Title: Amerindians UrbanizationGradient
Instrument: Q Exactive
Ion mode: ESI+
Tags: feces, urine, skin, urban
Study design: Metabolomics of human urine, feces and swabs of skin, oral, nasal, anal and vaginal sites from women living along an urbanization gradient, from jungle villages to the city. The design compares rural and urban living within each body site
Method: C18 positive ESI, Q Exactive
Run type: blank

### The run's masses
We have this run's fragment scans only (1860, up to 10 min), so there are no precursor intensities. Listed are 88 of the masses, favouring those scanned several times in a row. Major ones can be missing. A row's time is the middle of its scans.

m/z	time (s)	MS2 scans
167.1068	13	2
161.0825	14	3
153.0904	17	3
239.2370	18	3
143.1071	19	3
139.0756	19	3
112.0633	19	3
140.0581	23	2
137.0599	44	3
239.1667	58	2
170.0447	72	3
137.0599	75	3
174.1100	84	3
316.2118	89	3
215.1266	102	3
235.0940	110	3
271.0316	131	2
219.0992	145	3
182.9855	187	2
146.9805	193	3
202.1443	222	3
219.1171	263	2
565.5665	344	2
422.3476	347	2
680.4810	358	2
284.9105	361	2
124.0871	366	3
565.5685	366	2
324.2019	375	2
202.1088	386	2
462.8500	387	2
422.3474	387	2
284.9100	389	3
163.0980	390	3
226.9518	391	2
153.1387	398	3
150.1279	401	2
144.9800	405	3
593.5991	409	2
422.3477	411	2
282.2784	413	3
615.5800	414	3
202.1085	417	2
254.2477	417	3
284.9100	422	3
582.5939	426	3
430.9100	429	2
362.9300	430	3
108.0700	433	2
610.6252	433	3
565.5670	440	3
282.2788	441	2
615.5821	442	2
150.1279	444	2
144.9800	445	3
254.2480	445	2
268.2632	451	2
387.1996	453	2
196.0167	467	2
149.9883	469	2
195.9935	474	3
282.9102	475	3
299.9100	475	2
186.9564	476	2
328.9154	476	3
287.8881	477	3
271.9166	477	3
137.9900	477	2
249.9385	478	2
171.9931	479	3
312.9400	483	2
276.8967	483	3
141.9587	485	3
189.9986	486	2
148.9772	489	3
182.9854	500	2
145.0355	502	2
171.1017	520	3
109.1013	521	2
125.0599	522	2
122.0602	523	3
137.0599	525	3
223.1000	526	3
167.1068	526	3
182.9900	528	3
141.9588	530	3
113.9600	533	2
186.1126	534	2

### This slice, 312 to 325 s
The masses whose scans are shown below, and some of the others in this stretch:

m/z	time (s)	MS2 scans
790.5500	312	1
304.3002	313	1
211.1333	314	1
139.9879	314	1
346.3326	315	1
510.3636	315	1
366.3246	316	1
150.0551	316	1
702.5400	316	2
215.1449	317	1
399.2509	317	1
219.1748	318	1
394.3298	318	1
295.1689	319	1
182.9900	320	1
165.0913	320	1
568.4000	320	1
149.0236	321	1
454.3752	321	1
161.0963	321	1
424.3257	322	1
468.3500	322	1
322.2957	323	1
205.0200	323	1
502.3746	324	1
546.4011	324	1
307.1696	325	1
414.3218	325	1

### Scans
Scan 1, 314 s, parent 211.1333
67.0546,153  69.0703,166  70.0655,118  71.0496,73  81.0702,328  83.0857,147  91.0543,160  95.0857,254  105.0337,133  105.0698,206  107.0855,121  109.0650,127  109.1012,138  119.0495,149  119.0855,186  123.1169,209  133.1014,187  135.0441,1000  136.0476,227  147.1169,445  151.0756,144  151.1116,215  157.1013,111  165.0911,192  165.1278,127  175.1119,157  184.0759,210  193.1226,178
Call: Mass differences fit H2O to 193.1226, C2H6O to 165.0911, C2H4O2 to 151.1116, CH2O2 + H2O to 147.1169. By mass alone: 165.1278 C11H17O+, 147.1169 C11H15+, 133.1014 C10H13+, 123.1169 C9H15+, 119.0855 C9H11+, 109.1012 C8H13+, 109.0650 C7H9O+, 107.0855 C8H11+, 105.0698 C8H9+, 95.0857 C7H11+, 91.0543 C7H7+, 83.0857 C6H11+, 81.0702 C6H9+, 71.0496 C4H7O+, 69.0703 C5H9+, 67.0546 C5H7+.

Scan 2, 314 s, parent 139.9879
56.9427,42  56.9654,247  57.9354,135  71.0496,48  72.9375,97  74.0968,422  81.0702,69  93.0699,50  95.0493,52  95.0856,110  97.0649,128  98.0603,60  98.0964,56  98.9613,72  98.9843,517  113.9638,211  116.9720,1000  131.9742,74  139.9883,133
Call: Reads as inorganic or metal-containing ion. A better scan would help confirm this. (p = 0.78)

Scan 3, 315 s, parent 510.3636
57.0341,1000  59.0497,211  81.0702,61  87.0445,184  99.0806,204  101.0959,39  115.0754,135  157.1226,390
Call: Ion formula probably C25H52NO9+. (p = 0.57).
Peak assignments: m/z 157.1226 C9H17O2+; m/z 115.0754 C6H11O2+; m/z 99.0806 C6H11O+; m/z 87.0445 C4H7O2+; m/z 81.0702 C6H9+; m/z 59.0497 C3H7O+; m/z 57.0341 C3H5O+

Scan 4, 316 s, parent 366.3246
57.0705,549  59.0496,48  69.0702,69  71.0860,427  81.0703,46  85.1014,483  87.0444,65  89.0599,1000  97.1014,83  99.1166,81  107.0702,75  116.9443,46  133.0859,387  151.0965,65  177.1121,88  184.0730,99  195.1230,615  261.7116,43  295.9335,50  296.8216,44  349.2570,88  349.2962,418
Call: By mass alone: 133.0859 C6H13O3+, 107.0702 C4H11O3+, 99.1166 C7H15+, 97.1014 C7H13+, 89.0599 C4H9O2+, 87.0444 C4H7O2+, 85.1014 C6H13+, 71.0860 C5H11+, 69.0702 C5H9+, 57.0705 C4H9+.

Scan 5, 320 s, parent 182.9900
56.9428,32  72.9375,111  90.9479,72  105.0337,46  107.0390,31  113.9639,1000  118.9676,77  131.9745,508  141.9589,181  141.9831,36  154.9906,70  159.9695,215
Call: Reads as inorganic or metal-containing ion. (p = 0.80)

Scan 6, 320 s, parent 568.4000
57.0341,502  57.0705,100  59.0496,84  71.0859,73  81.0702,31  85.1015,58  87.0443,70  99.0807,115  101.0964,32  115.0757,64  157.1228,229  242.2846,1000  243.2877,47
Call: Tentative formulas, best first: C35H54NO5+, score 0.90. Assuming C35H54NO5+: assigned ions: 242.2846 C16H36N+, 157.1228 C9H17O2+, 115.0757 C6H11O2+, 99.0807 C6H11O+, 87.0443 C4H7O2+, 85.1015 C6H13+, 71.0859 C5H11+, 59.0496 C3H7O+, 57.0705 C4H9+, 57.0341 C3H5O+.

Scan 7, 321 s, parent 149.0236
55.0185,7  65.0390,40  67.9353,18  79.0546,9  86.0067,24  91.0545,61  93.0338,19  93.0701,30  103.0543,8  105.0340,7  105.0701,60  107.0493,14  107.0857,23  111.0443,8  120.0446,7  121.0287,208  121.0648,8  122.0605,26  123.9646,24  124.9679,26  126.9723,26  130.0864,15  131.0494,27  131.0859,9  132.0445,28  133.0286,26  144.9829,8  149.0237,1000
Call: The ion is C8H5O3+.

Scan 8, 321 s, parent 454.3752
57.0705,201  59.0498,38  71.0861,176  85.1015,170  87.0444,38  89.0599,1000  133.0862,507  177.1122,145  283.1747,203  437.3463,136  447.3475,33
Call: Tentatively CCCCCCCCCCCOCCOCCOCCOCCOCCOCCO or a related isomer (C23H48O7, [M+NH4]+). (p = 0.67). Class: Organooxygen compounds.
Peak assignments: m/z 437.3463 C23H49O7+; m/z 283.1747 C12H27O7+; m/z 177.1122 C8H17O4+; m/z 133.0862 C6H13O3+; m/z 89.0599 C4H9O2+; m/z 85.1015 C6H13+; m/z 71.0861 C5H11+; m/z 57.0705 C4H9+

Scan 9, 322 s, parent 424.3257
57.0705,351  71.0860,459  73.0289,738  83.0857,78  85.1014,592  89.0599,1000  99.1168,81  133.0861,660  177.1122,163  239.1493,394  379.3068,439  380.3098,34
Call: Ion C21H46NO7+, likely [M+NH4]+ of C21H42O7; structure open. (p = 0.82). Class: Carboxylic acids and derivatives.
Peak assignments: m/z 379.3068 C20H43O6+; m/z 239.1493 C10H23O6+; m/z 177.1122 C8H17O4+; m/z 133.0861 C6H13O3+; m/z 99.1168 C7H15+; m/z 89.0599 C4H9O2+; m/z 85.1014 C6H13+; m/z 83.0857 C6H11+; m/z 73.0289 C3H5O2+; m/z 71.0860 C5H11+; m/z 57.0705 C4H9+
Candidates for C21H42O7 [M+NH4]+, with the chance of each: CCCCCCCCCCOCCOCCOCCOCCOCCOC=O (in silico) 0.17; something else 0.83

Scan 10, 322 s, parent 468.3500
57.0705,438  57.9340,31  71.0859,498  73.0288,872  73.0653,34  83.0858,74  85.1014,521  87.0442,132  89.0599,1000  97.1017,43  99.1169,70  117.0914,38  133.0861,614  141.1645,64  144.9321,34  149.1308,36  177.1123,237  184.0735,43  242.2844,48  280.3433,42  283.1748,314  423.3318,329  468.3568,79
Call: By mass alone: 141.1645 C10H21+, 133.0861 C6H13O3+, 99.1169 C7H15+, 89.0599 C4H9O2+, 87.0442 C4H7O2+, 85.1014 C6H13+, 83.0858 C6H11+, 73.0288 C3H5O2+, 71.0859 C5H11+, 57.0705 C4H9+.

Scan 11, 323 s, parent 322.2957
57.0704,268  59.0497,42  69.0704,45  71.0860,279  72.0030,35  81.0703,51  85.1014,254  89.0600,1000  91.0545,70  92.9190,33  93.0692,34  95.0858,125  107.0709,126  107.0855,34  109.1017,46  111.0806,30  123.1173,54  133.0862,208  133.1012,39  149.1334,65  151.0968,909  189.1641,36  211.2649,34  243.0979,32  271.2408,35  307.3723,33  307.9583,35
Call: Likely 2-[2-(2-undecoxyethoxy)ethoxy]ethanol, CCCCCCCCCCCOCCOCCOCCO or a close isomer (C17H36O4, [M+NH4]+). (p = 0.70). Class: Organooxygen compounds.
Peak assignments: m/z 151.0968 C6H15O4+; m/z 149.1334 C11H17+; m/z 123.1173 C9H15+; m/z 109.1017 C8H13+; m/z 107.0709 C4H11O3+; m/z 95.0858 C7H11+; m/z 91.0545 C7H7+; m/z 85.1014 C6H13+; m/z 81.0703 C6H9+; m/z 71.0860 C5H11+; m/z 69.0704 C5H9+; m/z 59.0497 C3H7O+; m/z 57.0704 C4H9+

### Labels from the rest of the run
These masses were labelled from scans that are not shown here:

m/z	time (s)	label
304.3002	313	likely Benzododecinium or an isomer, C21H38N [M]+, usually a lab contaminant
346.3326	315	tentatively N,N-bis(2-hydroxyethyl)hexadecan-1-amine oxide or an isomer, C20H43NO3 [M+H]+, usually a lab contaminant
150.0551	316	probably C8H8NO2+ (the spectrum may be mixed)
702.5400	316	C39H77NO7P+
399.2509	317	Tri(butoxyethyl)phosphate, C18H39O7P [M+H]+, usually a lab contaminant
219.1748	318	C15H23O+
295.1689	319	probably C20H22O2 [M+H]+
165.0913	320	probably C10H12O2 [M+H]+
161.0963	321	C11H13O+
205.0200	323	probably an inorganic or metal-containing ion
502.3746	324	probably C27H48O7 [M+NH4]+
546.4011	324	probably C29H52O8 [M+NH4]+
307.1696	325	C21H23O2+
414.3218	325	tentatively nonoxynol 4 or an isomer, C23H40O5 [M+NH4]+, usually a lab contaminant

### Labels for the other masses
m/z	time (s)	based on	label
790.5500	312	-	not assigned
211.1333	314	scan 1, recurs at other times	not assigned (perhaps background, or a peak's tail)
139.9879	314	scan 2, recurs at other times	probably an inorganic or metal-containing ion (perhaps background, or a peak's tail)
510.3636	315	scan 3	tentatively C25H52NO9+
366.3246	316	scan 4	not assigned
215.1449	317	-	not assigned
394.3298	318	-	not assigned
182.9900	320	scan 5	probably an inorganic or metal-containing ion
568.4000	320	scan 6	not assigned
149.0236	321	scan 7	probably C8H5O3+
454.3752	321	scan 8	tentatively CCCCCCCCCCCOCCOCCOCCOCCOCCOCCO or an isomer, C23H48O7 [M+NH4]+, usually a lab contaminant
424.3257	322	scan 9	probably C21H42O7 [M+NH4]+
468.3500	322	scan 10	not assigned
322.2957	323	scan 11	likely 2-[2-(2-undecoxyethoxy)ethoxy]ethanol or an isomer, C17H36O4 [M+NH4]+, usually a lab contaminant